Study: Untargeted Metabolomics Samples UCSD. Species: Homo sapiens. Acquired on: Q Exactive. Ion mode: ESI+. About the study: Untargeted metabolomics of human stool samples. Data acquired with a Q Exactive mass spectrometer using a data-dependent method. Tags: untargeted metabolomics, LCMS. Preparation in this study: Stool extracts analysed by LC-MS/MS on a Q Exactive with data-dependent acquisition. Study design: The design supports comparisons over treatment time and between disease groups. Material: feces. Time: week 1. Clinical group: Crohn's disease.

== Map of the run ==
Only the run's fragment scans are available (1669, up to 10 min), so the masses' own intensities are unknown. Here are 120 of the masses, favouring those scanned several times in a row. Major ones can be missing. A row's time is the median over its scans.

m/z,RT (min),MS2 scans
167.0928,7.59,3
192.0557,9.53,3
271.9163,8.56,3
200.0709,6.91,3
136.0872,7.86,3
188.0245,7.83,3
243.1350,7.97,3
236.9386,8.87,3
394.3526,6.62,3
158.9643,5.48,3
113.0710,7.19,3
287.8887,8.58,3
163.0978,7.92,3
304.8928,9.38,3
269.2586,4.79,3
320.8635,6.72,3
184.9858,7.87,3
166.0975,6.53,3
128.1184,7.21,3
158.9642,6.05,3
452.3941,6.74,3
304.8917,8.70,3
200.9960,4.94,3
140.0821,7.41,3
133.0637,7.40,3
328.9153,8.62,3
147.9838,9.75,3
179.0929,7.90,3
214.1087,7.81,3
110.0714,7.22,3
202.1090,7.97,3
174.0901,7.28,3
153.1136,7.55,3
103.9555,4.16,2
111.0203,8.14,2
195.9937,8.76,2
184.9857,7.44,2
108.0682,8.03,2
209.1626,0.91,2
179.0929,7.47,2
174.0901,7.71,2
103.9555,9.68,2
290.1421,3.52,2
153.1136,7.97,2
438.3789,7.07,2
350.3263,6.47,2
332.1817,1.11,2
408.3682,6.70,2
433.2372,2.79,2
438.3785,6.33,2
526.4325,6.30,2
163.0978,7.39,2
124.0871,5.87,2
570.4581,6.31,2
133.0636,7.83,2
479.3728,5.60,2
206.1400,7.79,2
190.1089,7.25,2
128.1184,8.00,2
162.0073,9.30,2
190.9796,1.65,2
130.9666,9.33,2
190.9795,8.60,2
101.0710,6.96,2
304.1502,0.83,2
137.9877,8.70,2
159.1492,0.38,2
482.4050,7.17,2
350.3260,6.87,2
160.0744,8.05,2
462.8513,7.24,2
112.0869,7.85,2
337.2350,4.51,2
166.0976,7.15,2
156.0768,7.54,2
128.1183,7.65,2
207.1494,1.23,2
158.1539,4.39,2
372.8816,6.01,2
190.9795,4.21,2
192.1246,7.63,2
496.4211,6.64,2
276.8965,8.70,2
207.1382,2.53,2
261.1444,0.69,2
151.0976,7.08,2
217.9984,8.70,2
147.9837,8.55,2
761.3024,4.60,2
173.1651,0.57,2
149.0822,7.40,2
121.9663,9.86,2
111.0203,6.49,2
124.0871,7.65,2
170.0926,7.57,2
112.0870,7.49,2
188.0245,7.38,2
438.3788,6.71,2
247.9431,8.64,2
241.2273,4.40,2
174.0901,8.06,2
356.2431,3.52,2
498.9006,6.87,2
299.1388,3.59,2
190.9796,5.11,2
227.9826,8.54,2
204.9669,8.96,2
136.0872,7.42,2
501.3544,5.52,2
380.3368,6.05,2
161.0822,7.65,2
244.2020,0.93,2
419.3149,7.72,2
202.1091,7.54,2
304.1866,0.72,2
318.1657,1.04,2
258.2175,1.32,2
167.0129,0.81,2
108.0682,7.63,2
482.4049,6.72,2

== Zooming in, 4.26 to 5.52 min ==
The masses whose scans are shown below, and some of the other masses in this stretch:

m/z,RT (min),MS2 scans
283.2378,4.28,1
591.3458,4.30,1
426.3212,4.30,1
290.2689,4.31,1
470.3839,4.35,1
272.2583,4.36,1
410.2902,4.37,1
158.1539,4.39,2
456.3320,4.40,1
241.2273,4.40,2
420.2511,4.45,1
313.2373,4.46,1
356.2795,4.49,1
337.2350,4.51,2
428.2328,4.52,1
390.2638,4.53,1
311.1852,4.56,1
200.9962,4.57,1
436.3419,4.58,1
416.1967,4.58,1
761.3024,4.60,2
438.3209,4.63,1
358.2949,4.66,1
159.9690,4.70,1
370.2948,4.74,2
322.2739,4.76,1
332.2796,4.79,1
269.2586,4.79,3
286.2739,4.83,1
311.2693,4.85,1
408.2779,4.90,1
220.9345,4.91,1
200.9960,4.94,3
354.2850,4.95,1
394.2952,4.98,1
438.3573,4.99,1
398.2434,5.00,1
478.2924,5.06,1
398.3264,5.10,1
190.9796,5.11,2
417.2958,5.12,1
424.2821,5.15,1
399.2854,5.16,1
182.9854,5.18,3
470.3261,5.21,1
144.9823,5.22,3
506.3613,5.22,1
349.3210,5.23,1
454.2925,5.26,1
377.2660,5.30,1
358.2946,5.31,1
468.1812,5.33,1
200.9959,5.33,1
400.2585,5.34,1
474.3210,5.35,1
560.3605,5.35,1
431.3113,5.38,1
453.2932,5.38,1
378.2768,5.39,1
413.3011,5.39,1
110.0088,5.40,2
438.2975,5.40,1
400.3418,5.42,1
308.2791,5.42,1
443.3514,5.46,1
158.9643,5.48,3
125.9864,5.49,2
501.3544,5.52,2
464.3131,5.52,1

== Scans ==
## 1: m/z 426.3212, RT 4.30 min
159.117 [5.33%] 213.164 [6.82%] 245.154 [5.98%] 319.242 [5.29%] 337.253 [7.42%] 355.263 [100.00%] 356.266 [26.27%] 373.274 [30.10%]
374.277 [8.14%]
[M+NH4]+ of cholic acid (C24H40O5); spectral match. CC(CCC(=O)O)C1CCC2C3C(O)CC4CC(O)CCC4(C)C3CC(O)C12C. Compound class: Lipids and lipid-like molecules > Steroids and steroid derivatives.
Annotated peaks:
373.274: C24H37O3+ (2 H2O + NH3 lost)
355.263: C24H35O2+
337.253: C24H33O+
213.164: C16H21+
159.117: C12H15+

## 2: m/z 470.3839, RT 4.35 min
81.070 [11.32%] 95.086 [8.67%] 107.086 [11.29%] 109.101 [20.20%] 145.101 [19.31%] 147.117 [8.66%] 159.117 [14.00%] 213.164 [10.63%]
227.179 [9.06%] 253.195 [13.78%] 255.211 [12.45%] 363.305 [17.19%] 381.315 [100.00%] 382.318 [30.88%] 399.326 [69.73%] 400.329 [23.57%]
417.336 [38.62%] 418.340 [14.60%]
C27H52NO5+; most likely C27H48O5 as [M+NH4]+. No structure assigned. (p = 0.99). Class: Steroids and steroid derivatives.
Annotated peaks:
417.336: C27H45O3+ (2 H2O + NH3 lost)
399.326: C27H43O2+
381.315: C27H41O+
255.211: C19H27+
253.195: C19H25+
227.179: C17H23+
213.164: C16H21+
159.117: C12H15+
147.117: C11H15+
145.101: C11H13+
109.101: C8H13+
107.086: C8H11+
95.086: C7H11+
81.070: C6H9+
Chance of each structure for C27H48O5 [M+NH4]+:
5beta-Bufol, CC(CCCC(C)(O)CO)C1CCC2C3C(O)CC4CC(O)CCC4(C)C3CC(O)C12C 14%
5b-Cholestane-3a,7a,12a,24,25-pentol, CC(CCC(O)C(C)(C)O)C1CCC2C3C(O)CC4CC(O)CCC4(C)C3CC(O)C12C 8%
5b-Cholestane-3a,7a,12a,23R,25-pentol, CC(CC(O)CC(C)(C)O)C1CCC2C3C(O)CC4CC(O)CCC4(C)C3CC(O)C12C 5%
5beta-cholestane-3alpha,7alpha,12alpha,24,26-pentol, CC(CO)C(O)CCC(C)C1CCC2C3C(O)CC4CC(O)CCC4(C)C3CC(O)C12C 4%
not listed 69%

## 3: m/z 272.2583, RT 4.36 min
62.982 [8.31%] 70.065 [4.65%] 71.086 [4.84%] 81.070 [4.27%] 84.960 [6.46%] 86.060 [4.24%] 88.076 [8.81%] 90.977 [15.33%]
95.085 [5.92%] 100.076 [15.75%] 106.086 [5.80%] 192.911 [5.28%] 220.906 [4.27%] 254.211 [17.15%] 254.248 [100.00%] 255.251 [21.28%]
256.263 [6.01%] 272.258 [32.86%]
Composition C16H34NO2+; not identified further. (p = 1.00).
Annotated peaks:
272.258: precursor
254.248: C16H32NO+ (H2O lost)
95.085: C7H11+
81.070: C6H9+
71.086: C5H11+

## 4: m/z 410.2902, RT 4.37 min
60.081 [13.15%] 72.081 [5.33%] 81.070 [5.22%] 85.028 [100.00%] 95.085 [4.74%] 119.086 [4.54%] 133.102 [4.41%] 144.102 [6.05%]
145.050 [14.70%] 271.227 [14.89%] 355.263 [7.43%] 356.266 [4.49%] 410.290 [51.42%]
CAR 16:3;O, C23H39NO5, [M+H]+; acylcarnitine by its class-specific fragments. Only the carbons, unsaturation and extra oxygens of the chain are known.
Annotated peaks:
410.290: precursor
271.227: C16H31O3+
145.050: C6H9O4+
144.102: C7H14NO2+
133.102: C10H13+
119.086: C9H11+
95.085: C7H11+
85.028: C4H5O2+
81.070: C6H9+
72.081: C4H10N+
60.081: C3H10N+

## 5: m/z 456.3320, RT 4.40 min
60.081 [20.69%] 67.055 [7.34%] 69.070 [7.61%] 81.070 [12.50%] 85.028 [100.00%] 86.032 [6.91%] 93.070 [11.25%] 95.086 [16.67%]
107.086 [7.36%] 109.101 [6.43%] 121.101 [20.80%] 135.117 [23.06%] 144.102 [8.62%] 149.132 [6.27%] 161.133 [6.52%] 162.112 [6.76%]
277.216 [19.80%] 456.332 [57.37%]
Lipid: CAR 18:2;O2 (C25H45NO6, [M+H]+). Only the carbons, unsaturation and extra oxygens of the chain are known.
Annotated peaks:
456.332: precursor
277.216: C18H29O2+
162.112: C7H16NO3+
161.133: C12H17+
149.132: C11H17+
144.102: C7H14NO2+
135.117: C10H15+
121.101: C9H13+
109.101: C8H13+
107.086: C8H11+
95.086: C7H11+
93.070: C7H9+
85.028: C4H5O2+
81.070: C6H9+
69.070: C5H9+
67.055: C5H7+
60.081: C3H10N+

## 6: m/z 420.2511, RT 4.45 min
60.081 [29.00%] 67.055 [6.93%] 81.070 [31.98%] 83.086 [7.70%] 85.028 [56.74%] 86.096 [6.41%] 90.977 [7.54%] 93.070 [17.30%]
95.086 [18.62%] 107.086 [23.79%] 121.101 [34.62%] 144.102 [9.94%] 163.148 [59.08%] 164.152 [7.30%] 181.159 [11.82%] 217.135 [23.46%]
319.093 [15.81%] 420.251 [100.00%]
Small ions: 163.148 C12H19+, 144.102 C7H14NO2+, 121.101 C9H13+, 107.086 C8H11+, 95.086 C7H11+, 93.070 C7H9+, 86.096 C5H12N+, 85.028 C4H5O2+, 83.086 C6H11+, 81.070 C6H9+, 67.055 C5H7+, 60.081 C3H10N+. Formula candidates: C20H39NO6P+ 0.30. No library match.

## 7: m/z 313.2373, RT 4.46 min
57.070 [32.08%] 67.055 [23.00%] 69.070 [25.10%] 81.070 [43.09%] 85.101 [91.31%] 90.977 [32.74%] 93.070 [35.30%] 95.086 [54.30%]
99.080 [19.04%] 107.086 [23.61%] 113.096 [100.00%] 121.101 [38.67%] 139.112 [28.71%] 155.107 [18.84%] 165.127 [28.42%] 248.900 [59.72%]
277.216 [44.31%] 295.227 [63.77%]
Composition C18H33O4+; not identified further. (p = 0.99).
Annotated peaks:
295.227: C18H31O3+ (H2O lost)
277.216: C18H29O2+ (2 H2O lost)
165.127: C11H17O+
155.107: C9H15O2+
139.112: C9H15O+
121.101: C9H13+
113.096: C7H13O+
107.086: C8H11+
99.080: C6H11O+
95.086: C7H11+
93.070: C7H9+
85.101: C6H13+
81.070: C6H9+
69.070: C5H9+
67.055: C5H7+
57.070: C4H9+
Chance of each structure for C18H32O4 [M+H]+:
10,12-dioxooctadecanoic acid, CCCCCCC(=O)CC(=O)CCCCCCCCC(=O)O 13%
not listed 87%

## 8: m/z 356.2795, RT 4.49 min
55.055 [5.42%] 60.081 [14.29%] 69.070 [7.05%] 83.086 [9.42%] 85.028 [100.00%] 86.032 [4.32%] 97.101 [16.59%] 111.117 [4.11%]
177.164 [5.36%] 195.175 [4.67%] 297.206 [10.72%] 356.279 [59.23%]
acylcarnitine; CAR 13:1; C20H37NO4; [M+H]+.
Annotated peaks:
356.279: precursor
297.206: C17H29O4+ (C3H9N lost)
195.175: C13H23O+
177.164: C13H21+
111.117: C8H15+
97.101: C7H13+
85.028: C4H5O2+
83.086: C6H11+
69.070: C5H9+
60.081: C3H10N+
55.055: C4H7+

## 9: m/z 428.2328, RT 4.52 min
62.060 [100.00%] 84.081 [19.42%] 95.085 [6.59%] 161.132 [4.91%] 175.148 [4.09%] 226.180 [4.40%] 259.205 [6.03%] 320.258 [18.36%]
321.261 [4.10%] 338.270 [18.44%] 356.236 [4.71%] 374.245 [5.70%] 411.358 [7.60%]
Small ions: 95.085 C7H11+, 84.081 C5H10N+, 62.060 C2H8NO+. No confident formula. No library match.

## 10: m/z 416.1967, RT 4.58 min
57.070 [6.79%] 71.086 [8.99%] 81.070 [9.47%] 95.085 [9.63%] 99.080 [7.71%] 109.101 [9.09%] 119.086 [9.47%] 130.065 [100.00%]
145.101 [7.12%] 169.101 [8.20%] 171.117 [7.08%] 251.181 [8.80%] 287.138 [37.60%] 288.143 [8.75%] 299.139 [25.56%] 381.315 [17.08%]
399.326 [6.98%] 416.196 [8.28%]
Ion formula probably C25H26N3O3+. (p = 0.55).
Annotated peaks:
416.196: precursor
299.139: C17H19N2O3+
287.138: C16H19N2O3+
251.181: C19H23+
171.117: C13H15+
169.101: C13H13+
145.101: C11H13+
130.065: C9H8N+
119.086: C9H11+
109.101: C8H13+
99.080: C6H11O+
95.085: C7H11+
81.070: C6H9+
71.086: C5H11+
57.070: C4H9+
Chance of each structure for C25H25N3O3 [M+H]+:
Aszonalenin A, C=CC(C)(C)C12CC3C(O)=Nc4ccccc4C(=O)N3C1N(C(C)=O)c1ccccc12 19%
not listed 81%

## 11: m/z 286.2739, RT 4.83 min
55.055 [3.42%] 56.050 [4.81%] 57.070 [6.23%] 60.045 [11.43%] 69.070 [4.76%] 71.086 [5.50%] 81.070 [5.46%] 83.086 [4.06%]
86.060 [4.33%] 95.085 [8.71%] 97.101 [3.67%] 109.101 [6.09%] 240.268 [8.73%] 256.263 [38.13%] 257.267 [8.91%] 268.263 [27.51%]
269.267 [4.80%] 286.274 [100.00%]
Composition C17H36NO2+; not identified further. (p = 1.00). Class: Organooxygen compounds.
Annotated peaks:
286.274: precursor
268.263: C17H34NO+ (H2O lost)
256.263: C16H34NO+ (CH2O lost)
240.268: C16H34N+ (CH2O2 lost)
109.101: C8H13+
97.101: C7H13+
95.085: C7H11+
86.060: C4H8NO+
83.086: C6H11+
81.070: C6H9+
71.086: C5H11+
69.070: C5H9+
60.045: C2H6NO+
57.070: C4H9+
56.050: C3H6N+
55.055: C4H7+

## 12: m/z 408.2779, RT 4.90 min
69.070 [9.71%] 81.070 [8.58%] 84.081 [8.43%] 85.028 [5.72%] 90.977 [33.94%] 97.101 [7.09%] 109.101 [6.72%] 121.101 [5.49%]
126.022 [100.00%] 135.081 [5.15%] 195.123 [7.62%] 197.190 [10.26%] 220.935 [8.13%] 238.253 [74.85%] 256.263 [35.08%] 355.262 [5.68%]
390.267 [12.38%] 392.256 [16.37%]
C20H42NO5S+; most likely C20H41NO5S as [M+H]+. No structure assigned. (p = 0.96). Class: Fatty Acyls.
Annotated peaks:
390.267: C20H40NO4S+ (H2O lost)
256.263: C16H34NO+
238.253: C16H32N+
197.190: C13H25O+
195.123: C8H19O5+
135.081: C9H11O+
126.022: C2H8NO3S+
121.101: C9H13+
109.101: C8H13+
97.101: C7H13+
85.028: C4H5O2+
84.081: C5H10N+
81.070: C6H9+
69.070: C5H9+
Chance of each structure for C20H41NO5S [M+H]+:
CCCCCCC(O)CCCCCCCCCCC(=O)NCCS(=O)(=O)O (in silico) 10%
not listed 90%

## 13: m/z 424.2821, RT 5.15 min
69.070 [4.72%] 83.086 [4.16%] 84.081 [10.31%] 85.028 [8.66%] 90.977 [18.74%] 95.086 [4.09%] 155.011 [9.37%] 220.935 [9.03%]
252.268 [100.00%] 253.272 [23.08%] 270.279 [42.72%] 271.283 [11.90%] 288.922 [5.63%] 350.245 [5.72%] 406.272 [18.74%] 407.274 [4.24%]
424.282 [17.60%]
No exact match. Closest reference: LPE O-16:1 ([M+H]+ 438.2979), shifted by -14.0157 (-CH2). That gives C20H42NO6P ([M+H]+). The link is tentative.
Annotated peaks:
424.282: precursor
406.272: C20H41NO5P+ (H2O lost)
350.245: C17H37NO4P+ (C3H6O2 lost)
270.279: C17H36NO+
252.268: C17H34N+
155.011: C3H8O5P+
95.086: C7H11+
84.081: C5H10N+
83.086: C6H11+
69.070: C5H9+

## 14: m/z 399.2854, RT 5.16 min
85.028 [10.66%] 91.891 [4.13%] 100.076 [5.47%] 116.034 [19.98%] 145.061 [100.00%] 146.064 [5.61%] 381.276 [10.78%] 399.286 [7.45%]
Composition C21H39N2O5+; not identified further. (p = 0.92). Class: Carboxylic acids and derivatives.
Annotated peaks:
399.286: precursor
381.276: C21H37N2O4+ (H2O lost)
145.061: C5H9N2O3+
116.034: C4H6NO3+
100.076: C5H10NO+
85.028: C4H5O2+

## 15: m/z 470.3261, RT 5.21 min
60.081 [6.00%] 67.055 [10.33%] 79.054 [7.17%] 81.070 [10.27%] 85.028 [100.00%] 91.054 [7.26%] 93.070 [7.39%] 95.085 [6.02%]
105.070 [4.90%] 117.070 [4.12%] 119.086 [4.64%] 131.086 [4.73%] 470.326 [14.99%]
Composition C29H44NO4+; not identified further. (p = 0.99). Class: Fatty Acyls.
Annotated peaks:
470.326: precursor
131.086: C10H11+
119.086: C9H11+
117.070: C9H9+
105.070: C8H9+
95.085: C7H11+
93.070: C7H9+
91.054: C7H7+
85.028: C4H5O2+
81.070: C6H9+
79.054: C6H7+
67.055: C5H7+
60.081: C3H10N+

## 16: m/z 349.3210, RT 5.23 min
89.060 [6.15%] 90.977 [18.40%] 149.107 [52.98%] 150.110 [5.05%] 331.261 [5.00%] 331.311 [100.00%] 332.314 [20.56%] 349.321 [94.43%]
Mass differences fit H2O to 331.311. Formula candidates: C22H41N2O+ 0.86. Top candidate: [M+H]+ of C22H40N2O. If C22H41N2O+: assigned ions: 331.311 C22H39N2+, 149.107 C9H13N2+. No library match.

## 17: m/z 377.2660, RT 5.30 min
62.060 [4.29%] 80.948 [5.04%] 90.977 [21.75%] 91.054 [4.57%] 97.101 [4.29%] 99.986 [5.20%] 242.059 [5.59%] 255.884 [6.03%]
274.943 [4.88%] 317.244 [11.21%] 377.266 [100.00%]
Composition C21H38NaO4+; not identified further. Another ion of the same compound would help confirm this.

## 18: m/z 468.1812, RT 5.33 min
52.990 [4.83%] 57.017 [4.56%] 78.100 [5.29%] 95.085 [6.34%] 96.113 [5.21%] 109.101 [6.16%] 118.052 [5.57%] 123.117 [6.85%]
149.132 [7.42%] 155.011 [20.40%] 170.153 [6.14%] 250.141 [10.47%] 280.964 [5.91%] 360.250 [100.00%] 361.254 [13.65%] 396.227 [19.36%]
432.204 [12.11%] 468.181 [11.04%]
Mass differences fit HCl to 432.204. Small ions: 149.132 C11H17+, 123.117 C9H15+, 109.101 C8H13+, 95.085 C7H11+. No confident formula. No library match.

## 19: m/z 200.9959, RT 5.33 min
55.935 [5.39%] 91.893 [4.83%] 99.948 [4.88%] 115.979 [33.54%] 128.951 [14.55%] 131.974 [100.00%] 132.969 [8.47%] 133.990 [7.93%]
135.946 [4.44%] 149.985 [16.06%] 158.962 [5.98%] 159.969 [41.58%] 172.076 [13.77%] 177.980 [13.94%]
Reads as inorganic or metal-containing ion. (p = 0.80)

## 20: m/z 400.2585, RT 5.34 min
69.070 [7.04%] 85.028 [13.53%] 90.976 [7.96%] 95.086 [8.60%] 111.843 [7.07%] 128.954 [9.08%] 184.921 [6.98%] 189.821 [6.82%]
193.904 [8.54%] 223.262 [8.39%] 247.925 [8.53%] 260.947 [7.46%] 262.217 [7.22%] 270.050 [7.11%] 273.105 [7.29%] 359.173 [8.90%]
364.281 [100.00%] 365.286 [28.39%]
Mass differences fit HCl to 364.281. Small ions: 95.086 C7H11+, 85.028 C4H5O2+, 69.070 C5H9+. No confident formula. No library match.

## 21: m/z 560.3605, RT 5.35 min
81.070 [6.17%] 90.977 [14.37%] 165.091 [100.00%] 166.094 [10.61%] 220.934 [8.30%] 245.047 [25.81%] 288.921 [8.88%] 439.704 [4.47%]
C29H54NO7S+; most likely C29H50O7S as [M+NH4]+. No structure assigned. (p = 0.95). Class: Prenol lipids.
Annotated peaks:
245.047: C10H13O5S+
165.091: C10H13O2+
81.070: C6H9+

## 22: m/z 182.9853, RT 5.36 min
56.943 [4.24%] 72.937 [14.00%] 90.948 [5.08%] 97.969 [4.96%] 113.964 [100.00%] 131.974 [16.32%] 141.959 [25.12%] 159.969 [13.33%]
Reads as inorganic or metal-containing ion. (p = 0.80)

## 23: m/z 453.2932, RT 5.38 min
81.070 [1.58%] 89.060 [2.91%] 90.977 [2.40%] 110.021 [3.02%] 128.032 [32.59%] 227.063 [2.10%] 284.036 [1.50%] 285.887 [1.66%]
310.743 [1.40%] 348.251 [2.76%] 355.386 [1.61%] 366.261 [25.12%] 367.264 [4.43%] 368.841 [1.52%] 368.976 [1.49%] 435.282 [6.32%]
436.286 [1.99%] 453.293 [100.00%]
C22H42N2NaO6+; most likely C22H42N2O6 as [M+Na]+. No structure assigned. (p = 0.95). Class: Carboxylic acids and derivatives.
Annotated peaks:
453.293: precursor
435.282: C22H40N2NaO5+ (H2O lost)
366.261: C19H37NNaO4+ (C3H5NO2 lost)
348.251: C19H35NNaO3+
128.032: C3H7NNaO3+
110.021: C3H5NNaO2+
81.070: C6H9+
Chance of each structure for C22H42N2O6 [M+Na]+:
N-3-hydroxy-13-methyl-hexadecanoyl glycyl-serine, CC(C)CCCCCCCCCCCC(O)CC(=O)NCC(=O)NC(CO)C(=O)O 25%
CCCCCCCCCCCCCCC(O)CC(=O)NCC(=O)NC(CO)C(=O)O (in silico) 6%
CCCC(C)CCCCCCCCCC(O)CC(=O)NCC(=O)NC(CO)C(=O)O 4%
not listed 65%

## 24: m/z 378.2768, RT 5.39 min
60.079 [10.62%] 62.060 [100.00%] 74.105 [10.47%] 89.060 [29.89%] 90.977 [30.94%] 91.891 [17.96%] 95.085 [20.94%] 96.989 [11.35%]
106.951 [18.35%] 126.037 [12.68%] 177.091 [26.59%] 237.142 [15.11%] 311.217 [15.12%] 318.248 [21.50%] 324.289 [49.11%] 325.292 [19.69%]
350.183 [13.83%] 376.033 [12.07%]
Small ions: 95.085 C7H11+, 89.060 C4H9O2+, 62.060 C2H8NO+. No confident formula. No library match.

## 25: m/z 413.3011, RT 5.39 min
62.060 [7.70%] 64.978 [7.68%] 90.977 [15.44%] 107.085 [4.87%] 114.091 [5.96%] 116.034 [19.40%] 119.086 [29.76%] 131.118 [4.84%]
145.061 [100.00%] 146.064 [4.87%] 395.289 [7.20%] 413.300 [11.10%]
Composition C22H41N2O5+; not identified further. Another ion of the same compound would help confirm this. (p = 0.97).
Annotated peaks:
413.300: precursor
145.061: C5H9N2O3+
131.118: C6H15N2O+
119.086: C9H11+
116.034: C4H6NO3+
114.091: C6H12NO+
107.085: C8H11+
62.060: C2H8NO+

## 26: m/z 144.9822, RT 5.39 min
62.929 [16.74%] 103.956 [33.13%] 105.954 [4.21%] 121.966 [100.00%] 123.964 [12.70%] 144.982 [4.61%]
Reads as inorganic or metal-containing ion. (p = 0.80)

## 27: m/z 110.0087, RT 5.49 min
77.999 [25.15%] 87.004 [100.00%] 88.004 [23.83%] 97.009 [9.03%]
Likely magnesium adduct ion: MgC3H4NO2+. (p = 0.94)

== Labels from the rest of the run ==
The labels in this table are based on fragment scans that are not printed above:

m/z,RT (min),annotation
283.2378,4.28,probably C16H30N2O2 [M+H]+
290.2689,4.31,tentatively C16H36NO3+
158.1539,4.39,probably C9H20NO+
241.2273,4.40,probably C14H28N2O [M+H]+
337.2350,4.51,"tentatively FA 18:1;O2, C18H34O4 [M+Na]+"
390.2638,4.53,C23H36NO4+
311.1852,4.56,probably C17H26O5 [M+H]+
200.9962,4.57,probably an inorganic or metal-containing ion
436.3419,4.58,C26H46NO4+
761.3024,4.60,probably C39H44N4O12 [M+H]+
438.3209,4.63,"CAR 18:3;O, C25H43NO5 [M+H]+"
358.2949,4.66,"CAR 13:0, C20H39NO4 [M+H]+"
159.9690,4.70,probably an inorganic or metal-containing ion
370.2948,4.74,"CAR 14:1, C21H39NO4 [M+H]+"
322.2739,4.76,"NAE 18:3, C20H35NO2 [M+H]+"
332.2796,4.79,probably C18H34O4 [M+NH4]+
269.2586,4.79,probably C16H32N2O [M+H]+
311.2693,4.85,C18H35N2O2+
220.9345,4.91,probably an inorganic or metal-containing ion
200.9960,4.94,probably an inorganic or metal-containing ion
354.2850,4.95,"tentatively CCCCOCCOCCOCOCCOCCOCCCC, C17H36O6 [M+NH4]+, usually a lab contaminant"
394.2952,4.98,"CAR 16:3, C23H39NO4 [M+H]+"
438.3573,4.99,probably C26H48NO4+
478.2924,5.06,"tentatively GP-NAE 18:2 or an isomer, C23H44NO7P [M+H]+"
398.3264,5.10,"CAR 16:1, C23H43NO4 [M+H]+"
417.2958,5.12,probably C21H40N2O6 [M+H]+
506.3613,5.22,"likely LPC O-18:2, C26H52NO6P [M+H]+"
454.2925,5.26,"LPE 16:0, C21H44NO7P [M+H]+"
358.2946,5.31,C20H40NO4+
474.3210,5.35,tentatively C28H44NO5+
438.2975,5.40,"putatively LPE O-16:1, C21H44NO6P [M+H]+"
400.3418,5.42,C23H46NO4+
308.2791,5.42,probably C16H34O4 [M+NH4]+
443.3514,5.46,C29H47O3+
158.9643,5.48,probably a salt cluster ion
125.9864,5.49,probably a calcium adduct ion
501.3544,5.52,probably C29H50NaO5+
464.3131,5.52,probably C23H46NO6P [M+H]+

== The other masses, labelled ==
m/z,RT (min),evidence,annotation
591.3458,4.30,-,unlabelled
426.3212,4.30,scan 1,"putatively cholic acid, C24H40O5 [M+NH4]+"
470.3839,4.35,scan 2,probably C27H48O5 [M+NH4]+
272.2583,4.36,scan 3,C16H34NO2+
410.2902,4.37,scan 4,"CAR 16:3;O, C23H39NO5 [M+H]+"
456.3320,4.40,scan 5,"CAR 18:2;O2, C25H45NO6 [M+H]+"
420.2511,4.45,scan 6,unlabelled
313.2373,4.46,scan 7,C18H33O4+
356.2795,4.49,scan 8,"CAR 13:1, C20H37NO4 [M+H]+"
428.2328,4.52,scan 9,unlabelled
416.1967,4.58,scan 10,tentatively C25H26N3O3+
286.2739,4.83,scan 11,C17H36NO2+
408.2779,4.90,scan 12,probably C20H41NO5S [M+H]+
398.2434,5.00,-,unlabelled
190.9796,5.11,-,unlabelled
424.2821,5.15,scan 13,probably C20H42NO6P [M+H]+
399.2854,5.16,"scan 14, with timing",probably [M+H-H2O]+ of the molecule that gives 417.2958 (C21H40N2O6)
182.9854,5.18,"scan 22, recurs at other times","probably an inorganic or metal-containing ion (perhaps background, or a peak's tail)"
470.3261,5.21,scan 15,C29H44NO4+
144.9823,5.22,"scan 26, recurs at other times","probably an inorganic or metal-containing ion (perhaps background, or a peak's tail)"
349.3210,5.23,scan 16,unlabelled
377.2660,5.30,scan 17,probably C21H38NaO4+
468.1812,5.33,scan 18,unlabelled
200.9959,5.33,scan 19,probably an inorganic or metal-containing ion
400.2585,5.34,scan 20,unlabelled
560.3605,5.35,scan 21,probably C29H50O7S [M+NH4]+
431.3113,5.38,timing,probably [M+H]+ of the molecule that gives 453.2932 (C22H42N2O6)
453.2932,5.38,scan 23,probably C22H42N2O6 [M+Na]+
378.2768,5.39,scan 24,unlabelled
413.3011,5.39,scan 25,probably C22H41N2O5+
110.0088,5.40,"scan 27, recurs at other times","probably a magnesium adduct ion (perhaps background, or a peak's tail)"

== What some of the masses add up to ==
- At 5.12 min, 2 masses probably come from one molecule, C21H40N2O6: 417.2958 [M+H]+ and 399.2854 [M+H-H2O]+.
- At 5.38 min, 2 masses probably come from one molecule, C22H42N2O6: 453.2932 [M+Na]+ and 431.3113 [M+H]+.